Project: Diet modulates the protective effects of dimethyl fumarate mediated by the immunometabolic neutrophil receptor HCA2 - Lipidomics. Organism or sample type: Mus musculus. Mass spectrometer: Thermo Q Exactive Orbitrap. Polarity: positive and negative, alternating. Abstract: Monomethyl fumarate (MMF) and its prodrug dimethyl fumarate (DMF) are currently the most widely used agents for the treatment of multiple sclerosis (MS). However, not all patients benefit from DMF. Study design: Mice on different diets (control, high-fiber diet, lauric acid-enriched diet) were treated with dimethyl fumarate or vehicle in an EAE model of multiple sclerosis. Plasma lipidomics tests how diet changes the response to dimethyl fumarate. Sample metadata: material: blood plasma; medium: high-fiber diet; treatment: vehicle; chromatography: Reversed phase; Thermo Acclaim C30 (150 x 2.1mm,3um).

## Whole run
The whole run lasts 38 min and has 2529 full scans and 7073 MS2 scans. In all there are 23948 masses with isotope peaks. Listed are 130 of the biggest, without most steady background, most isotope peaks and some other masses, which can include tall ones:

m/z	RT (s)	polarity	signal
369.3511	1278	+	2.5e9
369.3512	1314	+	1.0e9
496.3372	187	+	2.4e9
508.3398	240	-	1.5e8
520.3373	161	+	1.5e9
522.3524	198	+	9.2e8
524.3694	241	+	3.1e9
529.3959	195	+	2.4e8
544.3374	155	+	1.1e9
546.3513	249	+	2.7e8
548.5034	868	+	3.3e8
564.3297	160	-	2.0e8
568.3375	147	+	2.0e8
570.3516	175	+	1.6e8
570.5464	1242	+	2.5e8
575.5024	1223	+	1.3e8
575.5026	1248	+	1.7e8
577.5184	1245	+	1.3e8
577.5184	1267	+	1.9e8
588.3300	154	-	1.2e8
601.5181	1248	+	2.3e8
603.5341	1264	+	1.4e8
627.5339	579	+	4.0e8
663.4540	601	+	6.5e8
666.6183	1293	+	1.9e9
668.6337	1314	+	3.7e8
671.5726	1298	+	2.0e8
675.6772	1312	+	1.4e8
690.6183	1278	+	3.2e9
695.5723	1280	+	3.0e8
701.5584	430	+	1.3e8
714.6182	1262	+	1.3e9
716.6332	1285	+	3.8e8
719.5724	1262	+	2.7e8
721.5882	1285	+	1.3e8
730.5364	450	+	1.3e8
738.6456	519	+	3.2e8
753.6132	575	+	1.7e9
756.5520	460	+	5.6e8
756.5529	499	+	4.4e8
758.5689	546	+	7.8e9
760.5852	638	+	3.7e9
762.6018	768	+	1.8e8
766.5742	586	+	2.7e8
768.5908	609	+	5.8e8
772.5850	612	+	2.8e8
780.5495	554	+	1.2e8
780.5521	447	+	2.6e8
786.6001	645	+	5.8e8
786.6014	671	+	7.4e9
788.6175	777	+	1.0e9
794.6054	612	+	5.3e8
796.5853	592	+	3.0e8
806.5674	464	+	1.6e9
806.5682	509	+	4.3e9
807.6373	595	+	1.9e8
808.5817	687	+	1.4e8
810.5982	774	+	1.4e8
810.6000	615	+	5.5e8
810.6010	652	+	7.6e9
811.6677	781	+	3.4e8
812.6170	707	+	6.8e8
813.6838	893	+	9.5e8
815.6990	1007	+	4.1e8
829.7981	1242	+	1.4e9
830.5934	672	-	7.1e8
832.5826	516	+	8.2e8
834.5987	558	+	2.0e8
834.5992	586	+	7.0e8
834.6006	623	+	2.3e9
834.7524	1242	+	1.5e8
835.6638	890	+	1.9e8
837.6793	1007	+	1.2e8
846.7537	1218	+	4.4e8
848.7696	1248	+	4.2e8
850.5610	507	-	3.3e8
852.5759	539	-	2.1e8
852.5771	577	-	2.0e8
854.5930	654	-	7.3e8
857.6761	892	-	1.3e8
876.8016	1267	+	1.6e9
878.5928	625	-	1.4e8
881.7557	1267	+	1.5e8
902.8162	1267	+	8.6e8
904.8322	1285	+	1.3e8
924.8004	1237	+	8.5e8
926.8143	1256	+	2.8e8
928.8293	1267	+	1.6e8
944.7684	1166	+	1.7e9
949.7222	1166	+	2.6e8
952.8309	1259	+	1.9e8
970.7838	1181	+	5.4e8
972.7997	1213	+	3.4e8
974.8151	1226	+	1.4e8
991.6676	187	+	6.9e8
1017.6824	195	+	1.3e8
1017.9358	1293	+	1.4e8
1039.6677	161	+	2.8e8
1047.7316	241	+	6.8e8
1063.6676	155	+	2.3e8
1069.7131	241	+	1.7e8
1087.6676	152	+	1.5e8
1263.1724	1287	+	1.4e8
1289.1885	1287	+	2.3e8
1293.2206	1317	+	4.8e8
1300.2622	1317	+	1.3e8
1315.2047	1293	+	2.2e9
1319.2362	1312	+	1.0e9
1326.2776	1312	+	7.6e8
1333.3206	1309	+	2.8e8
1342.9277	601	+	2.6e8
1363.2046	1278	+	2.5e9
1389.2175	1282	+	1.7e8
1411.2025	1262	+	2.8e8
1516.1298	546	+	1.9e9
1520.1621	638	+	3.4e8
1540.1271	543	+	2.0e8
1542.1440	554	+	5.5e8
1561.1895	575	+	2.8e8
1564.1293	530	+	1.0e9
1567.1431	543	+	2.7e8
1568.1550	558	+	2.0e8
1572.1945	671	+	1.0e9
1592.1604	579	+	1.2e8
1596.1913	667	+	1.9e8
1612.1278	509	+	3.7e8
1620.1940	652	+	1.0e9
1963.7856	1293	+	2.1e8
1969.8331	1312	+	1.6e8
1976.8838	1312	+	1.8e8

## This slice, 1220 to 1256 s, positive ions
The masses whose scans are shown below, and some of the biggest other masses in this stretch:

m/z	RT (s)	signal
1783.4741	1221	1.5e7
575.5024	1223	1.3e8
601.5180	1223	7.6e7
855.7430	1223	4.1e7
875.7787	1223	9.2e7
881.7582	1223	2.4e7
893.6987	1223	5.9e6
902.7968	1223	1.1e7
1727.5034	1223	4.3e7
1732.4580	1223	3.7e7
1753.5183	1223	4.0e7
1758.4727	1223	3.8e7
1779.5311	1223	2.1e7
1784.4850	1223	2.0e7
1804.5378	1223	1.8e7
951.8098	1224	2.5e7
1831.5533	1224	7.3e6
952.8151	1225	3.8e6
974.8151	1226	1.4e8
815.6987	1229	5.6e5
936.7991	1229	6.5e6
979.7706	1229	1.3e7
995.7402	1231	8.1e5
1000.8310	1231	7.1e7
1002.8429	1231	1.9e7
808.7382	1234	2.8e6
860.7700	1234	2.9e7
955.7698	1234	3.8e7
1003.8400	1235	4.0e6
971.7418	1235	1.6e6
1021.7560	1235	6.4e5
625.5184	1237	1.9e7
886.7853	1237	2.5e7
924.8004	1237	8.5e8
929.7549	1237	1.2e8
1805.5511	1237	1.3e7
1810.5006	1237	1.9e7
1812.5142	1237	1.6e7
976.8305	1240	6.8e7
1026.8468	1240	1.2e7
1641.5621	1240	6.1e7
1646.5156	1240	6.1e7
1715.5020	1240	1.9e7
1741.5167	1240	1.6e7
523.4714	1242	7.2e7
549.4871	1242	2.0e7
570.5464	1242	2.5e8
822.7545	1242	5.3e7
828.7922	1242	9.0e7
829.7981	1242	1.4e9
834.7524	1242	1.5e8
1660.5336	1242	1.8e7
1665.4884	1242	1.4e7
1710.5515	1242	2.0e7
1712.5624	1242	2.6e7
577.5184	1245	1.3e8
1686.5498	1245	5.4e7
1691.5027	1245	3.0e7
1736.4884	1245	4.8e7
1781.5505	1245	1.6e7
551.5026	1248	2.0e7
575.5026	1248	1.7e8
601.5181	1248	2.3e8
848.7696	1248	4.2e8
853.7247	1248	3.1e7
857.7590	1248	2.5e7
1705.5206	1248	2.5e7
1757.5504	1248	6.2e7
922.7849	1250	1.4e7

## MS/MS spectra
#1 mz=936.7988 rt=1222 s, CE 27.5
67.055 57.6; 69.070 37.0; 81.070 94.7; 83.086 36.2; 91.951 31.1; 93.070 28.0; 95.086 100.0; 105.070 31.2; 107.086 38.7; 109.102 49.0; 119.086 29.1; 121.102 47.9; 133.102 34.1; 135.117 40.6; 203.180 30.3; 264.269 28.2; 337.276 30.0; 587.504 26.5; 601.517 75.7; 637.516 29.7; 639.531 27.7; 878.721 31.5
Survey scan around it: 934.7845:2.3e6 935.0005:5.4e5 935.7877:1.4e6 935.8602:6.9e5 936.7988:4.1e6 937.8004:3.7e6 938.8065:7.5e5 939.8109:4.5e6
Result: The ion is C60H106NO6+. Class: Glycerolipids.
Peak formulas, by exact mass: 878.721 = C56H96NO6+ loss of C4H10; 639.531 = C42H71O4+; 637.516 = C42H69O4+; 601.517 = C39H69O4+; 587.504 = C38H67O4+; 337.276 = C21H37O3+; 264.269 = C18H34N+; 203.180 = C15H23+; 135.117 = C10H15+; 133.102 = C10H13+; 121.102 = C9H13+; 119.086 = C9H11+; 109.102 = C8H13+; 107.086 = C8H11+; 105.070 = C8H9+; 95.086 = C7H11+; 93.070 = C7H9+; 83.086 = C6H11+; 81.070 = C6H9+; 69.070 = C5H9+; 67.055 = C5H7+

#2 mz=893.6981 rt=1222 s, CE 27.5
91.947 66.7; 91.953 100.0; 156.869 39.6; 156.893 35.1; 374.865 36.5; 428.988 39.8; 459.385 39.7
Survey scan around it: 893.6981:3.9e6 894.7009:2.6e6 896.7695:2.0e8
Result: Best ion formula, uncertain: C55H98KO6+. Another ion of the same compound would help confirm this. Much of the strong signal is not assigned to this ion.

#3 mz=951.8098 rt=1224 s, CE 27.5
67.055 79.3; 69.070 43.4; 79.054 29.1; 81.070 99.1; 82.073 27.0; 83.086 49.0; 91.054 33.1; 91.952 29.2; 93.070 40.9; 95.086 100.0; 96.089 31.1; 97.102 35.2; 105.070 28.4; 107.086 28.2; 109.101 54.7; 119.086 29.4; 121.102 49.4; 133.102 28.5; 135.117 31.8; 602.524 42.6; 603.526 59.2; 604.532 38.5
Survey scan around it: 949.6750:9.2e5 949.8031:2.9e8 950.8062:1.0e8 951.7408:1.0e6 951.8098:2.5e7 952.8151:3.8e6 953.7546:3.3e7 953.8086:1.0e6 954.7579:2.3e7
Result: The ion is C60H107N2O6+. Another ion of the same compound would help confirm this.
Peak formulas, by exact mass: 604.532 = C38H70NO4+; 603.526 = C41H67N2O+; 135.117 = C10H15+; 133.102 = C10H13+; 121.102 = C9H13+; 119.086 = C9H11+; 109.101 = C8H13+; 107.086 = C8H11+; 105.070 = C8H9+; 97.102 = C7H13+; 95.086 = C7H11+; 93.070 = C7H9+; 91.054 = C7H7+; 83.086 = C6H11+; 81.070 = C6H9+; 79.054 = C6H7+; 69.070 = C5H9+; 67.055 = C5H7+

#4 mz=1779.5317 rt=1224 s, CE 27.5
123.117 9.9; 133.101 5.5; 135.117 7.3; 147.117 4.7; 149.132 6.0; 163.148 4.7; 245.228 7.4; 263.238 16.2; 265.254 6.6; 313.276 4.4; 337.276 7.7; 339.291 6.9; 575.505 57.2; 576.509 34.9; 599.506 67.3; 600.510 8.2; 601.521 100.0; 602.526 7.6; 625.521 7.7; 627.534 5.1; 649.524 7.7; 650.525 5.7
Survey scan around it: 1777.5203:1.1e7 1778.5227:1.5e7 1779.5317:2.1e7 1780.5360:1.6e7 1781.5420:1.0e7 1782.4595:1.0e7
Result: The ion is C114H204NO12+. Another ion of the same compound would help confirm this. Much of the strong signal is not assigned to this ion.

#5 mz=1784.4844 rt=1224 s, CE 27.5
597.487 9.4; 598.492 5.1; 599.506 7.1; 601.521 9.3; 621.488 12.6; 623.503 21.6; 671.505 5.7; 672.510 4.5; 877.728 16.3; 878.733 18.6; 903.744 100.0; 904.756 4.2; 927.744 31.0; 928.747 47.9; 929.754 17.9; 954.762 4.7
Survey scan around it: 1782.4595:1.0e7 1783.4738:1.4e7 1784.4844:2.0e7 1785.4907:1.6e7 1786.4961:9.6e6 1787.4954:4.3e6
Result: The ion is C114H200NaO12+. Another ion of the same compound would help confirm this. Much of the strong signal is not assigned to this ion.

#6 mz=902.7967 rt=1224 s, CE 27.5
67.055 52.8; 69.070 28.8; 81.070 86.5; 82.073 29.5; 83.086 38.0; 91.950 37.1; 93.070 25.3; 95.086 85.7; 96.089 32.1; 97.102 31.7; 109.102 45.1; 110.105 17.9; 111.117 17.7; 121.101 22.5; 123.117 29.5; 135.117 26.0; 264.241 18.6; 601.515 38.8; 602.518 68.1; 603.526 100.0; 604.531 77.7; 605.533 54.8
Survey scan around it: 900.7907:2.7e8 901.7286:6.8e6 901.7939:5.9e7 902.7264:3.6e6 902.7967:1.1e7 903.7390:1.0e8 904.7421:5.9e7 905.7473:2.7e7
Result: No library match. Formula: undetermined. By mass alone: 135.117 C10H15+, 123.117 C9H15+, 121.101 C9H13+, 111.117 C8H15+, 109.102 C8H13+, 97.102 C7H13+, 95.086 C7H11+, 93.070 C7H9+, 83.086 C6H11+, 81.070 C6H9+, 69.070 C5H9+, 67.055 C5H7+.

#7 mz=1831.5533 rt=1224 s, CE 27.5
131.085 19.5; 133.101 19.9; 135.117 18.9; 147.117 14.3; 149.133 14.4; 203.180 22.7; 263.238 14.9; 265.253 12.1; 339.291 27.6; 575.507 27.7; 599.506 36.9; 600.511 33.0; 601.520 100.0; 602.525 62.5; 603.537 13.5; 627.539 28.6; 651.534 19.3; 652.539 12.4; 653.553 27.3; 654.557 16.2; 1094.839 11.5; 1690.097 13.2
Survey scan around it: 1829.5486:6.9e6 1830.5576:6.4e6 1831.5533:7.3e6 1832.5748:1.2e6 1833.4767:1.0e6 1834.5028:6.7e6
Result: Best ion formula, uncertain: C118H208NO12+. Another ion of the same compound would help confirm this. Much of the strong signal is not assigned to this ion.

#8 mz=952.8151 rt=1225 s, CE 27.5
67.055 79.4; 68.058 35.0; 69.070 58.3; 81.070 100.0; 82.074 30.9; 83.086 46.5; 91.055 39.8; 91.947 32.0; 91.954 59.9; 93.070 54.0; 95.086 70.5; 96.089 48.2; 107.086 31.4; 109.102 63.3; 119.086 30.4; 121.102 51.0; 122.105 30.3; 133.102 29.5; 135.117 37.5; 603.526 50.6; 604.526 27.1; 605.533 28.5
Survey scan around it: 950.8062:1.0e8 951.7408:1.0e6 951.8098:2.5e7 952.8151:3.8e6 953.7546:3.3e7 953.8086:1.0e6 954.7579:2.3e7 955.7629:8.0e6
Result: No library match. Formula: undetermined. By mass alone: 135.117 C10H15+, 133.102 C10H13+, 121.102 C9H13+, 119.086 C9H11+, 109.102 C8H13+, 107.086 C8H11+, 95.086 C7H11+, 93.070 C7H9+, 91.055 C7H7+, 83.086 C6H11+, 81.070 C6H9+, 69.070 C5H9+, 67.055 C5H7+. Commonly read as 91.055 (benzyl or tropylium), though other structures fit.

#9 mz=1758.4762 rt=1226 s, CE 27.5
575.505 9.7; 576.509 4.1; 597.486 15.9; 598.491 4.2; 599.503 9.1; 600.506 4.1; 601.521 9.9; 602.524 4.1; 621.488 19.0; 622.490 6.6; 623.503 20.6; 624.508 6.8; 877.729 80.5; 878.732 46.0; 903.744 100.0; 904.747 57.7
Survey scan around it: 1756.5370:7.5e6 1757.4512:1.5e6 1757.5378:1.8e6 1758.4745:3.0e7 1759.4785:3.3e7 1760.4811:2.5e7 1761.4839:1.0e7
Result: The ion is C114H197O12+. Another ion of the same compound would help confirm this. Much of the strong signal is not assigned to this ion.

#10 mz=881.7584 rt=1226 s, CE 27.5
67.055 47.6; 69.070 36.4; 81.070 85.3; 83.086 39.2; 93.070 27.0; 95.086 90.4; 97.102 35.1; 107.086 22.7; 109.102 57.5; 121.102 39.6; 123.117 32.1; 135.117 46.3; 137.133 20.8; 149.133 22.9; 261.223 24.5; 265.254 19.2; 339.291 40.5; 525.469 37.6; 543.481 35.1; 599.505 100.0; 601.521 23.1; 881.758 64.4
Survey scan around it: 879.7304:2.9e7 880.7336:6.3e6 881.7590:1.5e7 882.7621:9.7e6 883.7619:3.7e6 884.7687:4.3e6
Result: Best ion formula, uncertain: C57H101O6+.
Peak formulas, by exact mass: 881.758 = C57H101O6+ precursor; 601.521 = C39H69O4+; 599.505 = C39H67O4+; 543.481 = C36H63O3+; 525.469 = C36H61O2+; 339.291 = C21H39O3+; 265.254 = C18H33O+; 261.223 = C18H29O+; 149.133 = C11H17+; 137.133 = C10H17+; 135.117 = C10H15+; 123.117 = C9H15+; 121.102 = C9H13+; 109.102 = C8H13+; 107.086 = C8H11+; 97.102 = C7H13+; 95.086 = C7H11+; 93.070 = C7H9+; 83.086 = C6H11+; 81.070 = C6H9+; 69.070 = C5H9+; 67.055 = C5H7+

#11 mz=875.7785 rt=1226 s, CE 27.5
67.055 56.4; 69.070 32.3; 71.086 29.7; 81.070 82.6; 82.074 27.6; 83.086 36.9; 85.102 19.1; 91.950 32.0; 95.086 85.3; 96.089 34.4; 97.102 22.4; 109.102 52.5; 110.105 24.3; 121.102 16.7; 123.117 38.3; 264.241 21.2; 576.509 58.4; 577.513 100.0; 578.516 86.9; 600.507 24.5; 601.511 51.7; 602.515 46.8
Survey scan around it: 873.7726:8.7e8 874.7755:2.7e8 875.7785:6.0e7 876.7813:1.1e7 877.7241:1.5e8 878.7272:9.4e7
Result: Best ion formula, uncertain: C54H103N2O6+. Another ion of the same compound would help confirm this.
Peak formulas, by exact mass: 602.515 = C38H68NO4+; 578.516 = C36H68NO4+; 577.513 = C32H69N2O6+; 123.117 = C9H15+; 121.102 = C9H13+; 109.102 = C8H13+; 97.102 = C7H13+; 95.086 = C7H11+; 85.102 = C6H13+; 83.086 = C6H11+; 81.070 = C6H9+; 71.086 = C5H11+; 69.070 = C5H9+; 67.055 = C5H7+

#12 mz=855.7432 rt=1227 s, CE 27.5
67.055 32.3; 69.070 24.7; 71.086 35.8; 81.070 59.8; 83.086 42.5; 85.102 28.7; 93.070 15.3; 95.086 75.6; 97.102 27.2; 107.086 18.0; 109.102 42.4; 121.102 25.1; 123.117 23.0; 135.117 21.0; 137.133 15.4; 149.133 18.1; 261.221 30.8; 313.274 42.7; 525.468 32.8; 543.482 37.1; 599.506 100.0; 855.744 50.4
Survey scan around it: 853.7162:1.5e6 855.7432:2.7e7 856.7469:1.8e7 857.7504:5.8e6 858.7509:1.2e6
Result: C55H99O6+; most likely C55H98O6 as [M+H]+. No structure assigned. Class: Glycerolipids.
Peak formulas, by exact mass: 855.744 = C55H99O6+ precursor; 599.506 = C39H67O4+; 543.482 = C36H63O3+; 525.468 = C36H61O2+; 313.274 = C19H37O3+; 261.221 = C18H29O+; 149.133 = C11H17+; 137.133 = C10H17+; 135.117 = C10H15+; 123.117 = C9H15+; 121.102 = C9H13+; 109.102 = C8H13+; 107.086 = C8H11+; 97.102 = C7H13+; 95.086 = C7H11+; 93.070 = C7H9+; 85.102 = C6H13+; 83.086 = C6H11+; 81.070 = C6H9+; 71.086 = C5H11+; 69.070 = C5H9+; 67.055 = C5H7+

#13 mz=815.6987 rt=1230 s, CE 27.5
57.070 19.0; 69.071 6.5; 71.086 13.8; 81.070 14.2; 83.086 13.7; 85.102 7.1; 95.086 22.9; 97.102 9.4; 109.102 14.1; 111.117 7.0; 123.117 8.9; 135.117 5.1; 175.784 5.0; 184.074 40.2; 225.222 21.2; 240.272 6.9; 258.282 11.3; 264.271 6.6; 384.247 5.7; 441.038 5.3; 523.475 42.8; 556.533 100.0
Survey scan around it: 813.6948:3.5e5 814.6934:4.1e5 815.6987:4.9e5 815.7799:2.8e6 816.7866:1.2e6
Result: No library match. Formula: undetermined. By mass alone: 135.117 C10H15+, 123.117 C9H15+, 111.117 C8H15+, 109.102 C8H13+, 97.102 C7H13+, 95.086 C7H11+, 85.102 C6H13+, 83.086 C6H11+, 81.070 C6H9+, 71.086 C5H11+, 69.071 C5H9+, 57.070 C4H9+. The spectrum may be mixed.

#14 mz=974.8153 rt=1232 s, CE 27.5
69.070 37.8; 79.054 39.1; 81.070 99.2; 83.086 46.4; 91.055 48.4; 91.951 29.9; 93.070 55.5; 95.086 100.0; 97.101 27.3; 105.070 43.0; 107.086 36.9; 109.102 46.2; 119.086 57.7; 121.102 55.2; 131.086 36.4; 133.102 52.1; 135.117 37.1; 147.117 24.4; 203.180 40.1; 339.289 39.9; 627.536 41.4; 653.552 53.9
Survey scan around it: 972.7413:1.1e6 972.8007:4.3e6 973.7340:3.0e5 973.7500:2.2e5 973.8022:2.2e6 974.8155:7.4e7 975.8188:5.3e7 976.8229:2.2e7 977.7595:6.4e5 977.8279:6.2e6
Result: Best ion formula, uncertain: C63H108NO6+.
Peak formulas, by exact mass: 653.552 = C43H73O4+; 627.536 = C41H71O4+; 339.289 = C21H39O3+; 203.180 = C15H23+; 147.117 = C11H15+; 135.117 = C10H15+; 133.102 = C10H13+; 131.086 = C10H11+; 121.102 = C9H13+; 119.086 = C9H11+; 109.102 = C8H13+; 107.086 = C8H11+; 105.070 = C8H9+; 97.101 = C7H13+; 95.086 = C7H11+; 93.070 = C7H9+; 91.055 = C7H7+; 83.086 = C6H11+; 81.070 = C6H9+; 79.054 = C6H7+; 69.070 = C5H9+

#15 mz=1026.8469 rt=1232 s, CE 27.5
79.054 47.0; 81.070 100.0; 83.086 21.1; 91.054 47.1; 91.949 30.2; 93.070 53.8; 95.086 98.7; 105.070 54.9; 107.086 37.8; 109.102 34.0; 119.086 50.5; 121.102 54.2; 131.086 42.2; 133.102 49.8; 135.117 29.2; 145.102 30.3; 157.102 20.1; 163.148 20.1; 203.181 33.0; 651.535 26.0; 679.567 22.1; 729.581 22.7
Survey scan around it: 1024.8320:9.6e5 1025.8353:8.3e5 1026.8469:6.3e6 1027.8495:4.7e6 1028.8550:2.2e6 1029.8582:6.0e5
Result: Best ion formula, uncertain: C67H112NO6+.
Peak formulas, by exact mass: 729.581 = C49H77O4+; 679.567 = C45H75O4+; 651.535 = C43H71O4+; 203.181 = C15H23+; 163.148 = C12H19+; 157.102 = C12H13+; 145.102 = C11H13+; 135.117 = C10H15+; 133.102 = C10H13+; 131.086 = C10H11+; 121.102 = C9H13+; 119.086 = C9H11+; 109.102 = C8H13+; 107.086 = C8H11+; 105.070 = C8H9+; 95.086 = C7H11+; 93.070 = C7H9+; 91.054 = C7H7+; 83.086 = C6H11+; 81.070 = C6H9+; 79.054 = C6H7+

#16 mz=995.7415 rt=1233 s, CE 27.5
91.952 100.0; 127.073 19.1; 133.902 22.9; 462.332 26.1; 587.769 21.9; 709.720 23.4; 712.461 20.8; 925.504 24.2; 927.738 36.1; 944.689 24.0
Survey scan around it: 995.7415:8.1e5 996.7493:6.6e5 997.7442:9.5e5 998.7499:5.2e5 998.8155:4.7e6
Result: Best ion formula, uncertain: C63H104KO6+. Another ion of the same compound would help confirm this. Much of the strong signal is not assigned to this ion.

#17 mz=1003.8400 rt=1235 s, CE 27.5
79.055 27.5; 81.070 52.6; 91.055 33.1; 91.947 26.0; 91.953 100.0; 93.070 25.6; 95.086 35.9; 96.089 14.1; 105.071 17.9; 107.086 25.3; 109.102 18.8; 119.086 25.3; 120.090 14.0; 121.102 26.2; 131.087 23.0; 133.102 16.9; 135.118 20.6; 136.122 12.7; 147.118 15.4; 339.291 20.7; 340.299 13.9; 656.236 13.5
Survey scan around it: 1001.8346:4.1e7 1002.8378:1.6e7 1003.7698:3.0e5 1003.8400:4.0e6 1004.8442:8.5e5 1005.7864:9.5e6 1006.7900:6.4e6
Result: Best ion formula, uncertain: C64H111N2O6+. Another ion of the same compound would help confirm this.
Peak formulas, by exact mass: 339.291 = C21H39O3+; 147.118 = C11H15+; 135.118 = C10H15+; 133.102 = C10H13+; 131.087 = C10H11+; 121.102 = C9H13+; 119.086 = C9H11+; 109.102 = C8H13+; 107.086 = C8H11+; 105.071 = C8H9+; 95.086 = C7H11+; 93.070 = C7H9+; 91.055 = C7H7+; 81.070 = C6H9+; 79.055 = C6H7+

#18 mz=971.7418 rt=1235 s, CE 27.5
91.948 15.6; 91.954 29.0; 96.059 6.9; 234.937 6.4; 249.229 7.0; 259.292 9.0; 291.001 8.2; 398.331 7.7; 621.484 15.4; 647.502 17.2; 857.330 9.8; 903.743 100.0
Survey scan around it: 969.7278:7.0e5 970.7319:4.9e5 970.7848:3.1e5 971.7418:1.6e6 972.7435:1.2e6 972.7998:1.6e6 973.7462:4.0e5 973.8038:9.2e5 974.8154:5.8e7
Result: Best ion formula, uncertain: C61H104KO6+.

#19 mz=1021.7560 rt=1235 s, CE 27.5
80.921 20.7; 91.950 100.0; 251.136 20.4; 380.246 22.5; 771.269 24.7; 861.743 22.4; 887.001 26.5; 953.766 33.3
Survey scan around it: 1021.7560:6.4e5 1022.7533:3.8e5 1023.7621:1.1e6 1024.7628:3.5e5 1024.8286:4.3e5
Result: Best ion formula, uncertain: C65H106KO6+. Another ion of the same compound would help confirm this. Much of the strong signal is not assigned to this ion.

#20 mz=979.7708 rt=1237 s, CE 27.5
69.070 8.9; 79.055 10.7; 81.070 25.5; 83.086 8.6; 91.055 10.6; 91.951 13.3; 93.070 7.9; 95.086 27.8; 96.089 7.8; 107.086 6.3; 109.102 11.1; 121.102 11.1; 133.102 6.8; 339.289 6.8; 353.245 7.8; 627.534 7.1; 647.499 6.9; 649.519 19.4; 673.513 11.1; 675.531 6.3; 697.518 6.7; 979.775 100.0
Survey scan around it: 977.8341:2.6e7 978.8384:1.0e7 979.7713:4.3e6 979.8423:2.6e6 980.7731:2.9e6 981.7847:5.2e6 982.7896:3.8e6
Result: Best ion formula, uncertain: C63H104NaO6+.
Peak formulas, by exact mass: 979.775 = C63H104NaO6+ precursor; 673.513 = C43H70NaO4+; 647.499 = C41H68NaO4+; 353.245 = C22H34NaO2+; 133.102 = C10H13+; 121.102 = C9H13+; 109.102 = C8H13+; 107.086 = C8H11+; 95.086 = C7H11+; 93.070 = C7H9+; 91.055 = C7H7+; 83.086 = C6H11+; 81.070 = C6H9+; 79.055 = C6H7+; 69.070 = C5H9+

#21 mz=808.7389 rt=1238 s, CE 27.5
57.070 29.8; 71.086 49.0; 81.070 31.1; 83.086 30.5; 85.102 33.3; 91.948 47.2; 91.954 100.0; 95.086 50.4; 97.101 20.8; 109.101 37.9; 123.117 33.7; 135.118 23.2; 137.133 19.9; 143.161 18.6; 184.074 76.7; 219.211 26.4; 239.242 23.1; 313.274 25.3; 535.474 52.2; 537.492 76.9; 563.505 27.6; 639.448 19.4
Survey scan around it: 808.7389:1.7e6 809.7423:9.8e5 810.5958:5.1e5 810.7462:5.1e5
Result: triacylglycerol; TG 47:1; C50H94O6; [M+NH4]+.
Peak formulas, by exact mass: 563.505 = C36H67O4+; 537.492 = C34H65O4+; 535.474 = C34H63O4+; 313.274 = C19H37O3+; 219.211 = C16H27+; 137.133 = C10H17+; 135.118 = C10H15+; 123.117 = C9H15+; 109.101 = C8H13+; 97.101 = C7H13+; 95.086 = C7H11+; 85.102 = C6H13+; 83.086 = C6H11+; 81.070 = C6H9+; 71.086 = C5H11+; 57.070 = C4H9+

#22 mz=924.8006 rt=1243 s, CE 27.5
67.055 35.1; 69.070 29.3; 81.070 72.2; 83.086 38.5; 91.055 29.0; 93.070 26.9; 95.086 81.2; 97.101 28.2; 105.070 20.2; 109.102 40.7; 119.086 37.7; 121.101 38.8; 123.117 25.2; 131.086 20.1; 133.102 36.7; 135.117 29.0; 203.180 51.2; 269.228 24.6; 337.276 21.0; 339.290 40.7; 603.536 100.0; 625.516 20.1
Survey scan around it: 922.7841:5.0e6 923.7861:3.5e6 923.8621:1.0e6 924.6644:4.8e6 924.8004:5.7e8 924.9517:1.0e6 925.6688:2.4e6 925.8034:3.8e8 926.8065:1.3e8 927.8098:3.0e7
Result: [M+NH4]+ of TG 56:6, C59H102O6 (rule-based lipid annotation). Only the total of carbons and double bonds is known.
Peak formulas, by exact mass: 625.516 = C41H69O4+; 603.536 = C39H71O4+; 339.290 = C21H39O3+; 337.276 = C21H37O3+; 269.228 = C20H29+; 203.180 = C15H23+; 135.117 = C10H15+; 133.102 = C10H13+; 131.086 = C10H11+; 123.117 = C9H15+; 121.101 = C9H13+; 119.086 = C9H11+; 109.102 = C8H13+; 105.070 = C8H9+; 97.101 = C7H13+; 95.086 = C7H11+; 93.070 = C7H9+; 91.055 = C7H7+; 83.086 = C6H11+; 81.070 = C6H9+; 69.070 = C5H9+; 67.055 = C5H7+

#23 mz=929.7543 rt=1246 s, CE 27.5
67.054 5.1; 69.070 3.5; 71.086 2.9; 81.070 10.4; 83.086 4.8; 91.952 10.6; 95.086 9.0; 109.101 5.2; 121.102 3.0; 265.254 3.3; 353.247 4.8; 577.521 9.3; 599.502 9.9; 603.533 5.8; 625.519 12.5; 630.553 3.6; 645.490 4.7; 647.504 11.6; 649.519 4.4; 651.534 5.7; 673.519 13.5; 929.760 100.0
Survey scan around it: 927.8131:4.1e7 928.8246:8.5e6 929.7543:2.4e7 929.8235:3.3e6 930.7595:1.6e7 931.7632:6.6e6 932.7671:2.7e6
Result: Elutes with scan 22, and the two masses fit one molecule, C59H102O6, as [M+NH4]+ there and [M+Na]+ here. That would make the ion C59H102NaO6+.
Peak formulas, by exact mass: 929.760 = C59H102NaO6+ precursor; 673.519 = C43H70NaO4+; 645.490 = C41H66NaO4+; 265.254 = C18H33O+; 121.102 = C9H13+; 109.101 = C8H13+; 95.086 = C7H11+; 83.086 = C6H11+; 81.070 = C6H9+; 71.086 = C5H11+; 69.070 = C5H9+; 67.054 = C5H7+

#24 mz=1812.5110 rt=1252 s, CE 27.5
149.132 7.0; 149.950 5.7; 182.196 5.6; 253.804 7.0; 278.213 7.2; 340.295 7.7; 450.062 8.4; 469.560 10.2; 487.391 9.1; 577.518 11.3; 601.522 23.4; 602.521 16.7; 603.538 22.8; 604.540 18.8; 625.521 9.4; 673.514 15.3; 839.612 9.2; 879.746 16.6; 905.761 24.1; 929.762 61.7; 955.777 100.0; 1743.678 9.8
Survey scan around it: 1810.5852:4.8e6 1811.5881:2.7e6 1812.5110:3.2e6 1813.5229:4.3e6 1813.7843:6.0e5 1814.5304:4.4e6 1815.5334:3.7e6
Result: Best ion formula, uncertain: C116H204NaO12+. Another ion of the same compound would help confirm this. Much of the strong signal is not assigned to this ion.

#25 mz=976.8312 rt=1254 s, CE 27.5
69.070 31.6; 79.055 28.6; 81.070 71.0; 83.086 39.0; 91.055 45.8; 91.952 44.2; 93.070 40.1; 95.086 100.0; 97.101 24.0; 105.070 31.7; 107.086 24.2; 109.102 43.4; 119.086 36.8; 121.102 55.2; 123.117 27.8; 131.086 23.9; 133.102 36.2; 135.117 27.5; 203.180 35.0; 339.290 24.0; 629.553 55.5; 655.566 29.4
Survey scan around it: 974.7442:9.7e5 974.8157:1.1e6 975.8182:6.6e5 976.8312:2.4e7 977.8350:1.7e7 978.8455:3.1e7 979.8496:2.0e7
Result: [M+NH4]+ of TG 60:8, C63H106O6 (rule-based lipid annotation). Only the total of carbons and double bonds is known.
Peak formulas, by exact mass: 655.566 = C43H75O4+; 629.553 = C41H73O4+; 339.290 = C21H39O3+; 203.180 = C15H23+; 135.117 = C10H15+; 133.102 = C10H13+; 131.086 = C10H11+; 123.117 = C9H15+; 121.102 = C9H13+; 119.086 = C9H11+; 109.102 = C8H13+; 107.086 = C8H11+; 105.070 = C8H9+; 97.101 = C7H13+; 95.086 = C7H11+; 93.070 = C7H9+; 91.055 = C7H7+; 83.086 = C6H11+; 81.070 = C6H9+; 79.055 = C6H7+; 69.070 = C5H9+

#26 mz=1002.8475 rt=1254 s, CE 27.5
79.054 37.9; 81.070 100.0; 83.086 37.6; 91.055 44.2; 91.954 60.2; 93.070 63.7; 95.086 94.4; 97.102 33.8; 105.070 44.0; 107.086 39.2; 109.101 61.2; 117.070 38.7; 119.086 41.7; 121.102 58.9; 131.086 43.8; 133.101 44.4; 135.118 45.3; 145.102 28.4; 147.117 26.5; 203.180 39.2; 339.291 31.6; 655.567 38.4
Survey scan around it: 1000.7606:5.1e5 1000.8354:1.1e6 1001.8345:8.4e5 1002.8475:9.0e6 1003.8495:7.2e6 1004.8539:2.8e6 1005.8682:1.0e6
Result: C65H112NO6+; most likely C65H108O6 as [M+NH4]+. No structure assigned. Class: Glycerolipids.
Peak formulas, by exact mass: 655.567 = C43H75O4+; 339.291 = C21H39O3+; 203.180 = C15H23+; 147.117 = C11H15+; 145.102 = C11H13+; 135.118 = C10H15+; 133.101 = C10H13+; 131.086 = C10H11+; 121.102 = C9H13+; 119.086 = C9H11+; 117.070 = C9H9+; 109.101 = C8H13+; 107.086 = C8H11+; 105.070 = C8H9+; 97.102 = C7H13+; 95.086 = C7H11+; 93.070 = C7H9+; 91.055 = C7H7+; 83.086 = C6H11+; 81.070 = C6H9+; 79.054 = C6H7+

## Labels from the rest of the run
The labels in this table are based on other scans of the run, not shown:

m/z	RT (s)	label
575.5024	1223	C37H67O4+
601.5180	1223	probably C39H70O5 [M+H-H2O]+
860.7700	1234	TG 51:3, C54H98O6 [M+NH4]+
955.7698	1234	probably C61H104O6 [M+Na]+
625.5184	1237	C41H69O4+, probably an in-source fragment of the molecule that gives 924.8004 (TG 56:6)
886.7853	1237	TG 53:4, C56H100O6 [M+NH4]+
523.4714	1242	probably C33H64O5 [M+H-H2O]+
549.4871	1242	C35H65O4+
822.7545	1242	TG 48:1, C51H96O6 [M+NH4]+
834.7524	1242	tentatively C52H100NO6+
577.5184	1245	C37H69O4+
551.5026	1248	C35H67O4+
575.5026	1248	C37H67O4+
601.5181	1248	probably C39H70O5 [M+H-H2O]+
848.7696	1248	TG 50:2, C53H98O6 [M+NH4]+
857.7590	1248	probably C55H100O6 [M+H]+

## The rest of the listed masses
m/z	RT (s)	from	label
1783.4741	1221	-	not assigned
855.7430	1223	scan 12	probably C55H98O6 [M+H]+
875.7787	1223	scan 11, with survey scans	probably an isotope peak of 872.7698, and not the ion that its scan alone suggests
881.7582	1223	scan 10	tentatively C57H101O6+
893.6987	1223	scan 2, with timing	probably [M+K]+ of the molecule that gives 855.7430 (C55H98O6)
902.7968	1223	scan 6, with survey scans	probably an isotope peak of 898.7844
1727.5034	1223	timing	probably [2M+NH4]+ of the molecule that gives 855.7430 (C55H98O6)
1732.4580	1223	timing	probably [2M+Na]+ of the molecule that gives 855.7430 (C55H98O6)
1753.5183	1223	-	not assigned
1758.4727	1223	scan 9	probably C114H197O12+ (the spectrum may be mixed)
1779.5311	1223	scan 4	probably C114H204NO12+ (the spectrum may be mixed)
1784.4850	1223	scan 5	probably C114H200NaO12+ (the spectrum may be mixed)
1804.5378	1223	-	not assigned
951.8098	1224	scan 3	probably C60H107N2O6+
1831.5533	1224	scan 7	tentatively C118H208NO12+ (the spectrum may be mixed)
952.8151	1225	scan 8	not assigned
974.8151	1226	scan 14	tentatively C63H108NO6+
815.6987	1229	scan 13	not assigned
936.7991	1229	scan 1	C60H106NO6+
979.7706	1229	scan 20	tentatively C63H104NaO6+
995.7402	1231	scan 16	tentatively C63H104KO6+ (the spectrum may be mixed)
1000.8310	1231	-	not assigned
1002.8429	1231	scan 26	probably C65H108O6 [M+NH4]+
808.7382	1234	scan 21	TG 47:1, C50H94O6 [M+NH4]+
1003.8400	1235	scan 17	tentatively C64H111N2O6+
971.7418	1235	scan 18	tentatively C61H104KO6+
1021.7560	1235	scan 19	tentatively C65H106KO6+ (the spectrum may be mixed)
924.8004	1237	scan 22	TG 56:6, C59H102O6 [M+NH4]+
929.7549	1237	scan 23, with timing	probably [M+Na]+ of the molecule that gives 924.8004 (TG 56:6)
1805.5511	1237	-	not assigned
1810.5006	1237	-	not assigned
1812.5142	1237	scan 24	tentatively C116H204NaO12+ (the spectrum may be mixed)
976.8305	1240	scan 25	TG 60:8, C63H106O6 [M+NH4]+
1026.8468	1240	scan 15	tentatively C67H112NO6+
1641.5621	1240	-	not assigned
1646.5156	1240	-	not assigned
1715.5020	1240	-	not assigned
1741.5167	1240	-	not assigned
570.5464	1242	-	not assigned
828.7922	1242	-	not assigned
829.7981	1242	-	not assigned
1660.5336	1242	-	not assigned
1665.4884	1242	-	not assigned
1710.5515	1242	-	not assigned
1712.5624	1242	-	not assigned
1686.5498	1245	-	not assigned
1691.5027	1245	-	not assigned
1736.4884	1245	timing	probably [2M+Na]+ of the molecule that gives 857.7590 (C55H100O6)
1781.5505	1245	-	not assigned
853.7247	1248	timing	probably [M+Na]+ of the molecule that gives 848.7696 (TG 50:2)
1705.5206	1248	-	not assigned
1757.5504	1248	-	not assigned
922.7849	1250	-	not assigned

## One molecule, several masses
- At 1223 s, 4 masses probably come from one molecule, C55H98O6: 855.7430 [M+H]+, 893.6987 [M+K]+, 1732.4580 [2M+Na]+ and 1727.5034 [2M+NH4]+.
- At 1237 s, 3 masses probably come from one molecule, TG 56:6 (C59H102O6): 924.8004 [M+NH4]+, 929.7549 [M+Na]+ and 625.5184 fragment.
- At 1248 s, 2 masses probably come from one molecule, TG 50:2 (C53H98O6): 848.7696 [M+NH4]+ and 853.7247 [M+Na]+.
- At 1248 s, 2 masses probably come from one molecule, C55H100O6: 857.7590 [M+H]+ and 1736.4884 [2M+Na]+.